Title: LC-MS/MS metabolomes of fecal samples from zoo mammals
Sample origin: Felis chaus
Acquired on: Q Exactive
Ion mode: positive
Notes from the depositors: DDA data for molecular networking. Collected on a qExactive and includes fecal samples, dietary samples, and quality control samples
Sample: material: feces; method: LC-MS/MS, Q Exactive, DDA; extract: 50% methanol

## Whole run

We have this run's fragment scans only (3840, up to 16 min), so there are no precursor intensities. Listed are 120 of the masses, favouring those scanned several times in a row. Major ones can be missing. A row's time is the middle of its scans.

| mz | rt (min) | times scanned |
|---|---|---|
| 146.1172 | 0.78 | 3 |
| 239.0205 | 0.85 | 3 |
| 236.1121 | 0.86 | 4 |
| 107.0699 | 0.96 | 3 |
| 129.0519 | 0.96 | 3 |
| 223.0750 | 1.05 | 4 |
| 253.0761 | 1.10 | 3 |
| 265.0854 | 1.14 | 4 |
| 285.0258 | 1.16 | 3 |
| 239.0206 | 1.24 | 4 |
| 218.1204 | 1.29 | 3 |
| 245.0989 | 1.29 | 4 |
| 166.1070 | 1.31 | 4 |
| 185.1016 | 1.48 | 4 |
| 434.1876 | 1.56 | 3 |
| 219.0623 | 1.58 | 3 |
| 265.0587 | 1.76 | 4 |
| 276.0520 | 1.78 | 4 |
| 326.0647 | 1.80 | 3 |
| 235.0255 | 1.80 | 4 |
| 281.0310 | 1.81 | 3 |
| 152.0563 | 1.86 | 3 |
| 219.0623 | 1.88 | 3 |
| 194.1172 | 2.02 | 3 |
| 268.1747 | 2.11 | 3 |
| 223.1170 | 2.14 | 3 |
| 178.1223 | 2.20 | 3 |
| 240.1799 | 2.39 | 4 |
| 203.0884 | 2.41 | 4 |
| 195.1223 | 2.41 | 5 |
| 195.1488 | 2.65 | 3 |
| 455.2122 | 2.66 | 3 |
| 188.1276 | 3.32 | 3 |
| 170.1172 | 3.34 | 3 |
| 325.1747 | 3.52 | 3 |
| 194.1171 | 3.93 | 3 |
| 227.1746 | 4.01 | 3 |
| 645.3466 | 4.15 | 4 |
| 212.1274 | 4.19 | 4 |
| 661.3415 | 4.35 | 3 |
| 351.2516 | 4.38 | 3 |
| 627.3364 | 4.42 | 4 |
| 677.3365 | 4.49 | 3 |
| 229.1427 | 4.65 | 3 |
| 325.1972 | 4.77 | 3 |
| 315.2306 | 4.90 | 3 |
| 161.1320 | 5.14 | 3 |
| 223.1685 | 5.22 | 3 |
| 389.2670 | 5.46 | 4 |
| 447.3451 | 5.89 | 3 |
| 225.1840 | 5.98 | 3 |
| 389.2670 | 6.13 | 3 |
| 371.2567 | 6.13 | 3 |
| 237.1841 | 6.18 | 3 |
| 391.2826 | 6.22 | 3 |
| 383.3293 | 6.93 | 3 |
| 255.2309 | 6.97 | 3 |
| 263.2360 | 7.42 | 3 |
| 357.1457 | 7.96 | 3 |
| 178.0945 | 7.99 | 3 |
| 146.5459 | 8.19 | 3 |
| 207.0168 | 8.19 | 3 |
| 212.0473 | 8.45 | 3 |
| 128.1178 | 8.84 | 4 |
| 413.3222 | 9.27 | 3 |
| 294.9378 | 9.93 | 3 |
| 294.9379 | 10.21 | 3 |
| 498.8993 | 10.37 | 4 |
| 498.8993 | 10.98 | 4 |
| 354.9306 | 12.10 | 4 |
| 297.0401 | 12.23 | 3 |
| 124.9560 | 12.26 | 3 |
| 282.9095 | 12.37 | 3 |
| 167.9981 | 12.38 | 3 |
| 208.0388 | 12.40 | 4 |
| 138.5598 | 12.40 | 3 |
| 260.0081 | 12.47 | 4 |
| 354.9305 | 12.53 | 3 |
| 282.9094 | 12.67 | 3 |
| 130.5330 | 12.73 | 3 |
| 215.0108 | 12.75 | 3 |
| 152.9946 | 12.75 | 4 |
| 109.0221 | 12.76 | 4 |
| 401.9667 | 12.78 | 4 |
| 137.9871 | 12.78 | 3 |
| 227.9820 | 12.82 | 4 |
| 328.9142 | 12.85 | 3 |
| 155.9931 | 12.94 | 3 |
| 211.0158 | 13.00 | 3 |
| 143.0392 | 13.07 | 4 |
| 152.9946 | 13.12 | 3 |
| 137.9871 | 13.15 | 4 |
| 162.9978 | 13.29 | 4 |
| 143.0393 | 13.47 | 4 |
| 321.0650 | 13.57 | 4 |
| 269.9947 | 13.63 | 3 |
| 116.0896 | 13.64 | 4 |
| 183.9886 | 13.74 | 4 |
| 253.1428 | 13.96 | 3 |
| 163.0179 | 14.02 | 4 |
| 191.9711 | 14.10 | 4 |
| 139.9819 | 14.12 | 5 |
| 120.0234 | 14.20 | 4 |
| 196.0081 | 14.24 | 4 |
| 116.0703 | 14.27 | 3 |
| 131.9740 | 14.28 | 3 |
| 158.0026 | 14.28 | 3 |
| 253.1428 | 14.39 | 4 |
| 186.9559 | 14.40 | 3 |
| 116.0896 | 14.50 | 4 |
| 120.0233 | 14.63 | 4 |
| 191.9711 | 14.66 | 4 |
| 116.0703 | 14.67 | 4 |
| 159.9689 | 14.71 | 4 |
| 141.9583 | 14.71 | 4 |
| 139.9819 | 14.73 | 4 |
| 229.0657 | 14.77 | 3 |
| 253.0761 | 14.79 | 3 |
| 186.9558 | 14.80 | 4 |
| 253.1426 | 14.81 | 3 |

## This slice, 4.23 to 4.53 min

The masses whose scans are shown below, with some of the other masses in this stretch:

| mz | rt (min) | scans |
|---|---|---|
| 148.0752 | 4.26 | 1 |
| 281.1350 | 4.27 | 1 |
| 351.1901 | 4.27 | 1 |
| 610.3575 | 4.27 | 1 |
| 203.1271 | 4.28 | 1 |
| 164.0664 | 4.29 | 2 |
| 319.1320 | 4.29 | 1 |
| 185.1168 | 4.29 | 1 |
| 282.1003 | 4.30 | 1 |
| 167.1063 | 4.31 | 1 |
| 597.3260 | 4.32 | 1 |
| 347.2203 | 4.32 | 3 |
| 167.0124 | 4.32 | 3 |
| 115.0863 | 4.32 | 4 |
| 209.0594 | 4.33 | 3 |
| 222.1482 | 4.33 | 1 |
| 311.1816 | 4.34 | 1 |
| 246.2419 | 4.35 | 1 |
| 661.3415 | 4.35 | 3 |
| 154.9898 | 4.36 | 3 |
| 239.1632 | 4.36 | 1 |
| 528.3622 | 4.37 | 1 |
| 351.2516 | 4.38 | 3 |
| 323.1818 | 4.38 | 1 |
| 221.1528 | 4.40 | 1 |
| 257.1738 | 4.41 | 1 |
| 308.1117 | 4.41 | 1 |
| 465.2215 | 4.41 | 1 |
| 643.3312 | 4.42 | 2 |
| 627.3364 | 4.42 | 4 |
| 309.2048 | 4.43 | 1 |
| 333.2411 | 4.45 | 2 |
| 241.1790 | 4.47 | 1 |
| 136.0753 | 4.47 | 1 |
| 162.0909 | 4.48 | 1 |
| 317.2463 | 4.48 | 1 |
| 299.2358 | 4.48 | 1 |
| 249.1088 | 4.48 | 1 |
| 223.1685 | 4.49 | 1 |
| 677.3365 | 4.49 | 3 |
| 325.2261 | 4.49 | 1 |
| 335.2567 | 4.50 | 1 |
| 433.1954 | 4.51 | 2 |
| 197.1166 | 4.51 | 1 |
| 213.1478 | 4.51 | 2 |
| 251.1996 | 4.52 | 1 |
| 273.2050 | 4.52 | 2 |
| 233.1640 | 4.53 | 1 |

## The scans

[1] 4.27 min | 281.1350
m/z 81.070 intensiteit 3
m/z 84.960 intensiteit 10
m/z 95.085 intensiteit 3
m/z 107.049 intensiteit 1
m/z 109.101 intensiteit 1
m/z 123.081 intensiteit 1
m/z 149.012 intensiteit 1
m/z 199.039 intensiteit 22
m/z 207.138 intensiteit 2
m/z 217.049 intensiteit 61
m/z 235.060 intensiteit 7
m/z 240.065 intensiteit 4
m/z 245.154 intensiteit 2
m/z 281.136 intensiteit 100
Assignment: Tentative composition C13H22NaO5+. This ion alone may not settle the call.

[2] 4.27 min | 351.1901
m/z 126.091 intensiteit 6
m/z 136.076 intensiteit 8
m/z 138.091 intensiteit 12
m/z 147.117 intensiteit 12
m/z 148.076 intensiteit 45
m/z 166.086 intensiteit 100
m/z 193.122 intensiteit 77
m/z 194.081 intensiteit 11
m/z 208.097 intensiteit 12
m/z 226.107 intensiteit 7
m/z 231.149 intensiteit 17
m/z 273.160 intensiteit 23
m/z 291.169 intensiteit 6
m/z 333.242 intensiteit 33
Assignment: Tentative composition C18H27N2O5+.
Assigned peaks: m/z 291.169 C16H23N2O3+ loss of C2H4O2; m/z 273.160 C16H21N2O2+ loss of C2H6O3; m/z 231.149 C14H19N2O+ loss of C4H8O4; m/z 226.107 C11H16NO4+ loss of C7H11NO; m/z 208.097 C11H14NO3+ loss of C7H13NO2; m/z 194.081 C10H12NO3+ loss of C8H15NO2; m/z 193.122 C12H17O2+ loss of C6H10N2O3; m/z 166.086 C9H12NO2+ loss of C9H15NO3; m/z 148.076 C9H10NO+; m/z 147.117 C11H15+; m/z 138.091 C8H12NO+; m/z 136.076 C8H10NO+; m/z 126.091 C7H12NO+

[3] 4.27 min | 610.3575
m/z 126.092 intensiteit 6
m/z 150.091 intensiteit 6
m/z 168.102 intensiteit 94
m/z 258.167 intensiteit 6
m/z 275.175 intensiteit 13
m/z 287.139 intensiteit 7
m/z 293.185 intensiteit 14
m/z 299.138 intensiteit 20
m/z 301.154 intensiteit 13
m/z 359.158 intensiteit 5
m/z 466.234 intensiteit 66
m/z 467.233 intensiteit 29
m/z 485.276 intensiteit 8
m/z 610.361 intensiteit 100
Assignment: Tentative composition C33H48N5O6+. This scan alone may not settle the call.
Assigned peaks: m/z 610.361 precursor; m/z 485.276 C26H37N4O5+ loss of C7H11NO; m/z 467.233 C30H31N2O3+; m/z 466.234 C26H32N3O5+ loss of C7H16N2O; m/z 301.154 C17H21N2O3+; m/z 299.138 C17H19N2O3+; m/z 293.185 C14H23N5O2+•; m/z 287.139 C16H19N2O3+; m/z 275.175 C16H23N2O2+; m/z 168.102 C9H14NO2+; m/z 150.091 C9H12NO+; m/z 126.092 C7H12NO+

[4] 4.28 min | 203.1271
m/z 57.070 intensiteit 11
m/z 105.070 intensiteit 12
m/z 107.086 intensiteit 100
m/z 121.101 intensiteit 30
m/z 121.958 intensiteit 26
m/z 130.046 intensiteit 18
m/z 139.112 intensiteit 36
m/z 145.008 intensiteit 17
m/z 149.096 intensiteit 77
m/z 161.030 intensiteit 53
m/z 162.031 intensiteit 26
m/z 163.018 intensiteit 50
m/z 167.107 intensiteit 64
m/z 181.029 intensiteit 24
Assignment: Likely formula C10H18O4 ([M+H]+, ion C10H19O4+).
Assigned peaks: m/z 167.107 C10H15O2+ loss of 2 H2O; m/z 149.096 C10H13O+ loss of 3 H2O; m/z 139.112 C9H15O+ loss of CH2O2 + H2O; m/z 121.101 C9H13+; m/z 107.086 C8H11+; m/z 105.070 C8H9+; m/z 57.070 C4H9+ loss of C6H10O4

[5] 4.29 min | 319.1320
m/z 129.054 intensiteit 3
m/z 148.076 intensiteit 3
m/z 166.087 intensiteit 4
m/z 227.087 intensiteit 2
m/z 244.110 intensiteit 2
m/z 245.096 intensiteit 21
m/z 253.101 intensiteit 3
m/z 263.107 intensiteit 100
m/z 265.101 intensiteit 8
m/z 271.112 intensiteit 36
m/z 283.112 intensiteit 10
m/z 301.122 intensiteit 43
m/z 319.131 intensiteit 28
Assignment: Ion formula C21H19O3+; adduct and structure open.
Assigned peaks: m/z 319.131 precursor; m/z 301.122 C21H17O2+ loss of H2O; m/z 283.112 C21H15O+ loss of 2 H2O; m/z 271.112 C20H15O+ loss of CH4O2; m/z 265.101 C21H13+ loss of 3 H2O; m/z 263.107 C18H15O2+ loss of C3H4O; m/z 245.096 C18H13O+ loss of C3H6O2

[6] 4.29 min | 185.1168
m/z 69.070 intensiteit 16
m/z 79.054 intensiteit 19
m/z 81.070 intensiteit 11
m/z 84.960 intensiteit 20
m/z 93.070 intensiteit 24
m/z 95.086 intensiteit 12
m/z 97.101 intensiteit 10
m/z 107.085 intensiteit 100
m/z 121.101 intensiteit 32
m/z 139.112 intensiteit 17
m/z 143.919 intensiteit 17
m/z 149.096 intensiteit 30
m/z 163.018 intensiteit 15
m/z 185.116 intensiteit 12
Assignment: Comes out with scan 4, and together they fit one molecule, C10H18O4, as [M+H]+ there and [M+H-H2O]+ here. The ion is then C10H17O3+.
Assigned peaks: m/z 185.116 precursor; m/z 149.096 C10H13O+ loss of 2 H2O; m/z 139.112 C9H15O+ loss of CH2O2; m/z 121.101 C9H13+ loss of CH2O2 + H2O; m/z 107.085 C8H11+ loss of C2H6O3; m/z 97.101 C7H13+ loss of C3H4O3; m/z 95.086 C7H11+ loss of C3H6O3; m/z 93.070 C7H9+ loss of C3H8O3; m/z 81.070 C6H9+ loss of C4H8O3; m/z 79.054 C6H7+ loss of C4H10O3; m/z 69.070 C5H9+ loss of C5H8O3

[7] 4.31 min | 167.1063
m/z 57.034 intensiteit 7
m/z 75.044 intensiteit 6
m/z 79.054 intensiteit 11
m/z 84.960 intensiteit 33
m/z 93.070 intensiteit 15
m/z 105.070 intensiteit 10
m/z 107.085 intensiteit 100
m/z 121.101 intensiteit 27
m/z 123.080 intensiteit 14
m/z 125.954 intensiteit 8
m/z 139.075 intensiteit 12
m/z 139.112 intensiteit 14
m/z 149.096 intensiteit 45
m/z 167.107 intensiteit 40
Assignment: Comes out with scan 4, and together they fit one molecule, C10H18O4, as [M+H]+ there and [M+H-2H2O]+ here. That would make the ion C10H15O2+.
Assigned peaks: m/z 167.107 precursor; m/z 149.096 C10H13O+ loss of H2O; m/z 139.112 C9H15O+ loss of CO; m/z 139.075 C8H11O2+ loss of C2H4; m/z 123.080 C8H11O+ loss of C2H4O; m/z 121.101 C9H13+ loss of CH2O2; m/z 107.085 C8H11+ loss of C2H4O2; m/z 105.070 C8H9+ loss of C2H6O2; m/z 93.070 C7H9+ loss of C3H6O2; m/z 79.054 C6H7+ loss of C4H8O2; m/z 75.044 C3H7O2+ loss of C7H8; m/z 57.034 C3H5O+ loss of C7H10O

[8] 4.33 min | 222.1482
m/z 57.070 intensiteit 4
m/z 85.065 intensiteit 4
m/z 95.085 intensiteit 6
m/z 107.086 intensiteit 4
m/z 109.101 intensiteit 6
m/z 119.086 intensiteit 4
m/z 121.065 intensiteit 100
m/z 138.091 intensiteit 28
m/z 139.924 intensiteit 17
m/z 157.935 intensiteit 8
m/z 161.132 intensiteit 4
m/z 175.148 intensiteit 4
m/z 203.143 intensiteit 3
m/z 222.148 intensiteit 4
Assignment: C13H19NO2, [M+H]+: C5:0 Tyramine or an isomer (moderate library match). c1cc(CCNC(=O)CCCC)ccc1O.
Assigned peaks: m/z 222.148 precursor; m/z 138.091 C8H12NO+ loss of C5H8O; m/z 121.065 C8H9O+ loss of C5H11NO; m/z 85.065 C5H9O+ loss of C8H11NO; m/z 57.070 C4H9+ loss of C9H11NO2

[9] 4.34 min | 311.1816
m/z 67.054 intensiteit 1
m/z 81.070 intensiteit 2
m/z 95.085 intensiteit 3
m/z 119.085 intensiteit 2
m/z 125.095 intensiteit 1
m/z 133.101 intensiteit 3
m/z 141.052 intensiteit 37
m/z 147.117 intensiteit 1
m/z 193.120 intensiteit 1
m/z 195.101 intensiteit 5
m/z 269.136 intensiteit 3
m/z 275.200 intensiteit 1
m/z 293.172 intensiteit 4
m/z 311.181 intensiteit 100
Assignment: Likely formula C15H28O5 ([M+Na]+, ion C15H28NaO5+).
Assigned peaks: m/z 311.181 precursor; m/z 293.172 C15H26NaO4+ loss of H2O; m/z 269.136 C12H22NaO5+ loss of C3H6; m/z 141.052 C5H10NaO3+ loss of C10H18O2; m/z 133.101 C10H13+; m/z 119.085 C9H11+; m/z 95.085 C7H11+; m/z 81.070 C6H9+

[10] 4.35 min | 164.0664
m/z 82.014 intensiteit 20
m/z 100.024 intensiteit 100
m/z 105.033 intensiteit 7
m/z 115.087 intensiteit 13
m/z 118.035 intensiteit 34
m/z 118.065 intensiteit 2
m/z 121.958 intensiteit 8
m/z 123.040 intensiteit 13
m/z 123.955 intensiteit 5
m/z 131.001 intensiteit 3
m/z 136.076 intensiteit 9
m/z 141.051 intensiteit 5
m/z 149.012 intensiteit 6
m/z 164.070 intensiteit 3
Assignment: No confident match or formula.

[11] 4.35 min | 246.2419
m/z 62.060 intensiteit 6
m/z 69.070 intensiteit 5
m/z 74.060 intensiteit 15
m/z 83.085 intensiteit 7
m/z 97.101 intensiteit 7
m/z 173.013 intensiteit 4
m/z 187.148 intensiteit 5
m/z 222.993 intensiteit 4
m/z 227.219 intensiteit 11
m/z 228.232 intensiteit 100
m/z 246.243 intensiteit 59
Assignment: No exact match. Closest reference: N-(10-hydroxy-10-methylundecyl)acetamide, CC(=O)NCCCCCCCCCC(C)(C)O ([M+H]+ 244.2271), shifted by +2.0157 (+H2). Formula C14H31NO2, [M+H]+. The scaffold is a hypothesis.
Assigned peaks: m/z 246.243 precursor; m/z 228.232 C14H30NO+ loss of H2O; m/z 97.101 C7H13+; m/z 83.085 C6H11+; m/z 74.060 C3H8NO+ loss of C11H24O; m/z 69.070 C5H9+; m/z 62.060 C2H8NO+ loss of C12H24O

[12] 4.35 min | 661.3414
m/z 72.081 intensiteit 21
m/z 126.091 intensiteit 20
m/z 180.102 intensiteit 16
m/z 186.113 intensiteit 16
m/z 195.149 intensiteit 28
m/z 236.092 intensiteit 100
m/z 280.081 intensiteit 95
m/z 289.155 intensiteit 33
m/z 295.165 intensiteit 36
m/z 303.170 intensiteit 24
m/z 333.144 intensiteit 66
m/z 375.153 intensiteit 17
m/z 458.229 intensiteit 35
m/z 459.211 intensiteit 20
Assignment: Tentative composition C33H49N4O10+. This ion alone may not settle the call.
Assigned peaks: m/z 459.211 C24H31N2O7+; m/z 458.229 C24H32N3O6+; m/z 375.153 C16H25NO9+•; m/z 333.144 C17H21N2O5+; m/z 303.170 C17H23N2O3+; m/z 295.165 C15H23N2O4+; m/z 289.155 C16H21N2O3+; m/z 280.081 C13H14NO6+; m/z 236.092 C12H14NO4+; m/z 195.149 C11H19N2O+; m/z 186.113 C9H16NO3+; m/z 180.102 C10H14NO2+; m/z 126.091 C7H12NO+; m/z 72.081 C4H10N+

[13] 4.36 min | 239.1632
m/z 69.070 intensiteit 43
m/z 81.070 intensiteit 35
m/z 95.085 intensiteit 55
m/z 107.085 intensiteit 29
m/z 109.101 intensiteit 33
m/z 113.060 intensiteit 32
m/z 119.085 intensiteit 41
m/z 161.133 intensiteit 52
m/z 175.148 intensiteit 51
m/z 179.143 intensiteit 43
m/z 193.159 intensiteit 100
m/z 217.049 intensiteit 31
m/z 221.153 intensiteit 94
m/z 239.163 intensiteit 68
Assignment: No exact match. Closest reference: 5-hydroxyculmorin, CC1(C)C(O)CCC2(C)C3C(O)CC2(C)C(O)C31 ([M+H-H2O]+ 237.1849), shifted by +1.9793 (+O -CH2). Ion formula C14H23O3+. The link is tentative.
Assigned peaks: m/z 239.163 precursor; m/z 221.153 C14H21O2+ loss of H2O; m/z 193.159 C13H21O+ loss of CH2O2; m/z 179.143 C12H19O+ loss of C2H4O2; m/z 175.148 C13H19+ loss of CH2O2 + H2O; m/z 161.133 C12H17+ loss of C2H6O3; m/z 119.085 C9H11+ loss of C5H12O3; m/z 113.060 C6H9O2+ loss of C8H14O; m/z 109.101 C8H13+ loss of C6H10O3; m/z 107.085 C8H11+ loss of C6H12O3; m/z 95.085 C7H11+ loss of C7H12O3; m/z 81.070 C6H9+ loss of C8H14O3; m/z 69.070 C5H9+ loss of C9H14O3

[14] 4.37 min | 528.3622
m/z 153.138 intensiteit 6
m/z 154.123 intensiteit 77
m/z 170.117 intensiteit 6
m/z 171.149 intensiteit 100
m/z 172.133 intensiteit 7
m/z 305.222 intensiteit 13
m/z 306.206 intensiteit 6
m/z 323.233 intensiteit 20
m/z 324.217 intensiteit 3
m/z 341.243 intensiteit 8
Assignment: Fragments with one fitting formula: 172.133 C9H18NO2+, 171.149 C9H19N2O+, 170.117 C9H16NO2+, 154.123 C9H16NO+, 153.138 C9H17N2+. Candidate ion formulas, none certain: C27H50N3O7+, score 0.30.

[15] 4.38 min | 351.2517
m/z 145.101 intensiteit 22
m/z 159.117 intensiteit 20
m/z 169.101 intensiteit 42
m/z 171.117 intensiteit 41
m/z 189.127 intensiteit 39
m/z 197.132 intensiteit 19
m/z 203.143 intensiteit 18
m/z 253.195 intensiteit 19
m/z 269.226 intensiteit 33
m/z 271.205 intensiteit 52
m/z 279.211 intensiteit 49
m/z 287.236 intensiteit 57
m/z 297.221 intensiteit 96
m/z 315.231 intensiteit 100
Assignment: Likely formula C21H34O4 ([M+H]+, ion C21H35O4+).
Assigned peaks: m/z 315.231 C21H31O2+ loss of 2 H2O; m/z 297.221 C21H29O+ loss of 3 H2O; m/z 287.236 C20H31O+ loss of CH2O2 + H2O; m/z 279.211 C21H27+; m/z 271.205 C19H27O+; m/z 269.226 C20H29+; m/z 253.195 C19H25+; m/z 203.143 C14H19O+ loss of C7H16O3; m/z 189.127 C13H17O+ loss of C8H18O3; m/z 171.117 C13H15+; m/z 169.101 C13H13+; m/z 159.117 C12H15+ loss of C9H20O4; m/z 145.101 C11H13+

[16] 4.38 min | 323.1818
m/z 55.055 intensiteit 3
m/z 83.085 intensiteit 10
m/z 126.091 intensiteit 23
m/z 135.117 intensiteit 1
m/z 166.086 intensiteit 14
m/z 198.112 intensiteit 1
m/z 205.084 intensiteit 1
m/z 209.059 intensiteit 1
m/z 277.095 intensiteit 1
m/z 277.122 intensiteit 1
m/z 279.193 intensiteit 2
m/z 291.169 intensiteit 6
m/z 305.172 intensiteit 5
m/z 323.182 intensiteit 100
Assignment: Tentative composition C16H28NaO5+. This ion alone may not settle the call.

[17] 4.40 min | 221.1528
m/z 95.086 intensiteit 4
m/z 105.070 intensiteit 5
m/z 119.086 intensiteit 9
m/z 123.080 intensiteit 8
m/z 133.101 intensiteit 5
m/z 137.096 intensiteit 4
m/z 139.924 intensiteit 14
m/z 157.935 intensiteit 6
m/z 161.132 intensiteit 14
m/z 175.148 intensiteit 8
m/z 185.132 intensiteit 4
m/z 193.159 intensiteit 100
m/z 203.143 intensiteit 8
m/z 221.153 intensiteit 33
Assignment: Ion formula C14H21O2+; adduct and structure open.
Assigned peaks: m/z 221.153 precursor; m/z 203.143 C14H19O+ loss of H2O; m/z 193.159 C13H21O+ loss of CO; m/z 185.132 C14H17+ loss of 2 H2O; m/z 175.148 C13H19+ loss of CH2O2; m/z 161.132 C12H17+ loss of C2H4O2; m/z 133.101 C10H13+ loss of C4H8O2; m/z 123.080 C8H11O+ loss of C6H10O; m/z 119.086 C9H11+ loss of C5H10O2; m/z 105.070 C8H9+ loss of C6H12O2; m/z 95.086 C7H11+ loss of C7H10O2

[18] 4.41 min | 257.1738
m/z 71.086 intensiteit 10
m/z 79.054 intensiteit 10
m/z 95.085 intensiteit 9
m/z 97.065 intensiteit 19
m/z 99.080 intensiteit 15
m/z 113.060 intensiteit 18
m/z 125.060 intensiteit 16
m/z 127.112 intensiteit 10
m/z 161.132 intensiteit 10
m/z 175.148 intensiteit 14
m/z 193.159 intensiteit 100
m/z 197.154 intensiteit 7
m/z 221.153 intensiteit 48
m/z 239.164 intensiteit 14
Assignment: Ion formula C14H25O4+; adduct and structure open.
Assigned peaks: m/z 239.164 C14H23O3+ loss of H2O; m/z 221.153 C14H21O2+ loss of 2 H2O; m/z 197.154 C12H21O2+ loss of C2H4O2; m/z 193.159 C13H21O+ loss of CH2O2 + H2O; m/z 175.148 C13H19+; m/z 161.132 C12H17+; m/z 127.112 C8H15O+ loss of C6H10O3; m/z 125.060 C7H9O2+ loss of C7H16O2; m/z 113.060 C6H9O2+ loss of C8H16O2; m/z 99.080 C6H11O+ loss of C8H14O3; m/z 97.065 C6H9O+ loss of C8H16O3; m/z 95.085 C7H11+ loss of C7H14O4; m/z 79.054 C6H7+ loss of C8H18O4; m/z 71.086 C5H11+ loss of C9H14O4

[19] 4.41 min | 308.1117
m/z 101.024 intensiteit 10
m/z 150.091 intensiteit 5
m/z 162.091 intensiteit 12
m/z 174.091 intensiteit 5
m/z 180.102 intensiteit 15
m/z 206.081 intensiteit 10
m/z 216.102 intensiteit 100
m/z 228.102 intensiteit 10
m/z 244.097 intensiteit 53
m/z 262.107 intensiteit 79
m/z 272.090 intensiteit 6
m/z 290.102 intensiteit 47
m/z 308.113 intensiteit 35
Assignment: Ion formula C15H18NO6+; adduct and structure open.
Assigned peaks: m/z 308.113 precursor; m/z 290.102 C15H16NO5+ loss of H2O; m/z 262.107 C14H16NO4+ loss of CH2O2; m/z 244.097 C14H14NO3+ loss of CH2O2 + H2O; m/z 228.102 C14H14NO2+ loss of CH4O4; m/z 216.102 C13H14NO2+ loss of C2H4O4; m/z 206.081 C11H12NO3+ loss of C4H6O3; m/z 180.102 C10H14NO2+ loss of C5H4O4; m/z 174.091 C11H12NO+ loss of C4H6O5; m/z 162.091 C10H12NO+ loss of C5H6O5; m/z 150.091 C9H12NO+ loss of C6H6O5; m/z 101.024 C4H5O3+

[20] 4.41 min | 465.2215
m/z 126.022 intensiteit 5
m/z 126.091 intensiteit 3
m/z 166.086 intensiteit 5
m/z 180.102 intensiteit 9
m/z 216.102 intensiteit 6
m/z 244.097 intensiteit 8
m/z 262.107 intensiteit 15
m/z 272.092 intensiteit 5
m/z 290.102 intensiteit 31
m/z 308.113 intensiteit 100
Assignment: Candidate ion formulas, none certain: C23H33N2O8+, score 0.46.

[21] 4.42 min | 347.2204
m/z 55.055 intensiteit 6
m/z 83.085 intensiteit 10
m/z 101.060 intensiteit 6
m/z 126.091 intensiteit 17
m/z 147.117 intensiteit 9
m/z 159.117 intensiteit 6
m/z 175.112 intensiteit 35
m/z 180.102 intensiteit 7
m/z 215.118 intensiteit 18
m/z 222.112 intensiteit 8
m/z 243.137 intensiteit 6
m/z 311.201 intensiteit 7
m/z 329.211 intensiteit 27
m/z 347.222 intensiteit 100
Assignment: Ion formula C21H31O4+; adduct and structure open.
Assigned peaks: m/z 347.222 precursor; m/z 329.211 C21H29O3+ loss of H2O; m/z 311.201 C21H27O2+ loss of 2 H2O; m/z 243.137 C16H19O2+ loss of C5H12O2; m/z 175.112 C12H15O+ loss of C9H16O3; m/z 159.117 C12H15+ loss of C9H16O4; m/z 147.117 C11H15+; m/z 101.060 C5H9O2+; m/z 83.085 C6H11+; m/z 55.055 C4H7+
Chance of each structure for C21H30O4 [M+H]+: Carneic acid G, CC(=CCO)C1C(C)=CC2CC(O)CC(C)C2C1C=CC=CC(=O)O: 0.08; CC12OCC3OC4(O1)C1CC=C5CC(O)CCC5(C)C1CCC4(C)C32: 0.06; CC12CCC(O)CC1=CCC1C2C(=O)CC2(C)C(C(=O)CO)CCC12: 0.06; Carneic acid b, CC(=CCO)C1C(C)=CC2C(O)CCC(C)C2C1C=CC=CC(=O)O: 0.06; something else: 0.74

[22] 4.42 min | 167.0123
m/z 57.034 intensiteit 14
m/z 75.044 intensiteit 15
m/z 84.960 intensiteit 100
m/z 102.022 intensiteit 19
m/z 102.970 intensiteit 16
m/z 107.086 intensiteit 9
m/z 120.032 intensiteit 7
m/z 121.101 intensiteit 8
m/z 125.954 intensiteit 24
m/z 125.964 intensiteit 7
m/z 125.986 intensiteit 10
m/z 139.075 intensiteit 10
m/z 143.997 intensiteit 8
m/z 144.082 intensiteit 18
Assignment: Probably not a sample metabolite as such: calcium adduct ion, CaC5H7N2O2+.

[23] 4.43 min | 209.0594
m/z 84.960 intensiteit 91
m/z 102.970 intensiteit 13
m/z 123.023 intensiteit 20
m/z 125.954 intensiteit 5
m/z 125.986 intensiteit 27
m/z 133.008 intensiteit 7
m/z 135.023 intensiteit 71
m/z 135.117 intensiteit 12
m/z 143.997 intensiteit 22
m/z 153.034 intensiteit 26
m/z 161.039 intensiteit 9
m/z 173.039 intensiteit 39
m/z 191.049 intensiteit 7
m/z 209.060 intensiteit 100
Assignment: Probably not a sample metabolite as such: calcium adduct ion, CaC8H13N2O2+. This scan alone may not settle the call.

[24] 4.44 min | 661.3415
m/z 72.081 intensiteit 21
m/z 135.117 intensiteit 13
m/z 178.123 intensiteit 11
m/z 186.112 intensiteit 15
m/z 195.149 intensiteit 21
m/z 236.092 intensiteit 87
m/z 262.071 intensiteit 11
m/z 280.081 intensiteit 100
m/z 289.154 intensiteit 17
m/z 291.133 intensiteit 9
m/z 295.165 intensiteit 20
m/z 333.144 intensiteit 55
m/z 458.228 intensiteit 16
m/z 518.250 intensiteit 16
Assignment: Tentative composition C33H49N4O10+. This ion alone may not settle the call.
Assigned peaks: m/z 518.250 C26H36N3O8+ loss of C7H13NO2; m/z 458.228 C24H32N3O6+; m/z 333.144 C17H21N2O5+; m/z 295.165 C15H23N2O4+; m/z 291.133 C15H19N2O4+; m/z 289.154 C16H21N2O3+; m/z 280.081 C13H14NO6+; m/z 262.071 C13H12NO5+; m/z 236.092 C12H14NO4+; m/z 195.149 C11H19N2O+; m/z 186.112 C9H16NO3+; m/z 178.123 C11H16NO+; m/z 135.117 C10H15+; m/z 72.081 C4H10N+

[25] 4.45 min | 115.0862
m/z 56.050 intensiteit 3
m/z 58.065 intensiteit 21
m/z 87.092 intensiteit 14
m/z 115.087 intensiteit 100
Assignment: [M+H]+ of C5H10N2O; best candidate, uncertain: 1,3-Dimethyl-2-imidazolidinone, CN1CCN(C)C1=O.
Assigned peaks: m/z 115.087 precursor; m/z 87.092 C4H11N2+ loss of CO; m/z 58.065 C3H8N+ loss of C2H3NO; m/z 56.050 C3H6N+ loss of C2H5NO
Chance of each structure for C5H10N2O [M+H]+: 1,3-Dimethyl-2-imidazolidinone, CN1CCN(C)C1=O: 0.68; 1-methylpiperazin-2-one, CN1CCNCC1=O: 0.07; something else: 0.25

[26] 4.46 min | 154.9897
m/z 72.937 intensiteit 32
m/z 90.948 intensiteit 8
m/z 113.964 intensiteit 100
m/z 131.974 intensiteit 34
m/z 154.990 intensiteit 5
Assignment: Likely inorganic or metal-containing ion.

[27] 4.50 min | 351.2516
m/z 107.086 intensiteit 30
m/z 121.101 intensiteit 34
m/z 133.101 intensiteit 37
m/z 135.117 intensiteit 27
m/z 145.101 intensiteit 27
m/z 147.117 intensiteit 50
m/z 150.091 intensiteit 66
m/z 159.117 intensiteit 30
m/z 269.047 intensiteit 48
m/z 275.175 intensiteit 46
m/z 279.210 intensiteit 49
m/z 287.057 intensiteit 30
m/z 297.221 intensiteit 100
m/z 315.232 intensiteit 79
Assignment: Likely formula C21H34O4 ([M+H]+, ion C21H35O4+).
Assigned peaks: m/z 315.232 C21H31O2+ loss of 2 H2O; m/z 297.221 C21H29O+ loss of 3 H2O; m/z 279.210 C21H27+; m/z 159.117 C12H15+ loss of C9H20O4; m/z 147.117 C11H15+; m/z 145.101 C11H13+; m/z 135.117 C10H15+; m/z 133.101 C10H13+; m/z 121.101 C9H13+; m/z 107.086 C8H11+
Chance of each structure for C21H34O4 [M+H]+: 3alpha,20alpha,21-Trihydroxy-5beta-pregnane-11-one, CC12CC(=O)C3C(CCC4CC(O)CCC43C)C1CCC2C(O)CO: 0.30; Pregnanetriolone, CC(O)C1(O)CCC2C3CCC4CC(O)CCC4(C)C3C(=O)CC21C: 0.07; something else: 0.63

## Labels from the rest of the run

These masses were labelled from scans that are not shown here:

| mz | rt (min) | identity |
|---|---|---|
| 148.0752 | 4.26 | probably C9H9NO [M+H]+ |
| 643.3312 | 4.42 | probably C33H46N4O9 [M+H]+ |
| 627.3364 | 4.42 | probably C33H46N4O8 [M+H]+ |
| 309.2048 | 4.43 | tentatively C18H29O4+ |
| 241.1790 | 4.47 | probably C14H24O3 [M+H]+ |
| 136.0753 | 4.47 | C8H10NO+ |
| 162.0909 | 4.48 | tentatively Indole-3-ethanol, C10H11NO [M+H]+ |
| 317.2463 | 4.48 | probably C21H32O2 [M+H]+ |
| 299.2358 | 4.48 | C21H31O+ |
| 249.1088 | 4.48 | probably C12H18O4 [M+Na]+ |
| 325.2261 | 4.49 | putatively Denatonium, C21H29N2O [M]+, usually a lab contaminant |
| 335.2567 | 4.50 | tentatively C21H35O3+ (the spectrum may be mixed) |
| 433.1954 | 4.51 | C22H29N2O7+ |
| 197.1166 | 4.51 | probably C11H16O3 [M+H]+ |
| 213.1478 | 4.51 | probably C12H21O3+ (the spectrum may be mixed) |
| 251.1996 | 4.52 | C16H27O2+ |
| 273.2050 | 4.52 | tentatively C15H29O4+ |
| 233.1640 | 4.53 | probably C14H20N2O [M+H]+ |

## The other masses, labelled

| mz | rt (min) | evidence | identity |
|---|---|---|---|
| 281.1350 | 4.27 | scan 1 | tentatively C13H22NaO5+ |
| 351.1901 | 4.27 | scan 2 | tentatively C18H27N2O5+ |
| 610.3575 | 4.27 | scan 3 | tentatively C33H48N5O6+ |
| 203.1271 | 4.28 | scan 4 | probably C10H18O4 [M+H]+ |
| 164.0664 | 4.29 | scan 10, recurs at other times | unknown (perhaps background, or a peak's tail) |
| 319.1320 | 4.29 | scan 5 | C21H19O3+ |
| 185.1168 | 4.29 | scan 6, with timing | probably [M+H-H2O]+ of the molecule that gives 203.1271 (C10H18O4) |
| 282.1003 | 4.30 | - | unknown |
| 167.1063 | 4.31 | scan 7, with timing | probably [M+H-2H2O]+ of the molecule that gives 203.1271 (C10H18O4) |
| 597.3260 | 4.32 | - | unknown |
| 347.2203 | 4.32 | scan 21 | C21H31O4+ |
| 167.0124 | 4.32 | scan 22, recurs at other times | probably a calcium adduct ion (perhaps background, or a peak's tail) |
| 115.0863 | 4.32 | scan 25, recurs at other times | tentatively 1,3-Dimethyl-2-imidazolidinone, C5H10N2O [M+H]+ (perhaps background, or a peak's tail) |
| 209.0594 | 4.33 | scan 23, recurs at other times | probably a calcium adduct ion (perhaps background, or a peak's tail) |
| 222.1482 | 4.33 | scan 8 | tentatively C5:0 Tyramine or an isomer, C13H19NO2 [M+H]+ |
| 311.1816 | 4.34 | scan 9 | probably C15H28O5 [M+Na]+ |
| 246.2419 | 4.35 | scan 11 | probably C14H31NO2 [M+H]+ |
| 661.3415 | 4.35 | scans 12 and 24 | tentatively C33H49N4O10+ |
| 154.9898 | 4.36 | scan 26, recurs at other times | probably an inorganic or metal-containing ion (perhaps background, or a peak's tail) |
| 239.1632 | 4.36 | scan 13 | C14H23O3+ |
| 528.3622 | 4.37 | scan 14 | unknown |
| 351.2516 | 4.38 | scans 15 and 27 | probably C21H34O4 [M+H]+ |
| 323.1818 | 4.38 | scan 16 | tentatively C16H28NaO5+ |
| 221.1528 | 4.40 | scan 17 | C14H21O2+ |
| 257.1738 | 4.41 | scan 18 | C14H25O4+ |
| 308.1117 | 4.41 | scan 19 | C15H18NO6+ |
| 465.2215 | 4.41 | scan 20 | unknown |
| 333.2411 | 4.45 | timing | probably [M+H-H2O]+ of the molecule that gives 351.2516 (C21H34O4) |
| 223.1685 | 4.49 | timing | probably [M+H-H2O]+ of the molecule that gives 241.1790 (C14H24O3) |
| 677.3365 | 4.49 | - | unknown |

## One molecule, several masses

- At 4.28 min, 3 masses probably come from one molecule, C10H18O4: 203.1271 [M+H]+, 185.1168 [M+H-H2O]+ and 167.1063 [M+H-2H2O]+.
- At 4.38 min, 2 masses probably come from one molecule, C21H34O4: 351.2516 [M+H]+ and 333.2411 [M+H-H2O]+.
- At 4.47 min, 2 masses probably come from one molecule, C14H24O3: 241.1790 [M+H]+ and 223.1685 [M+H-H2O]+.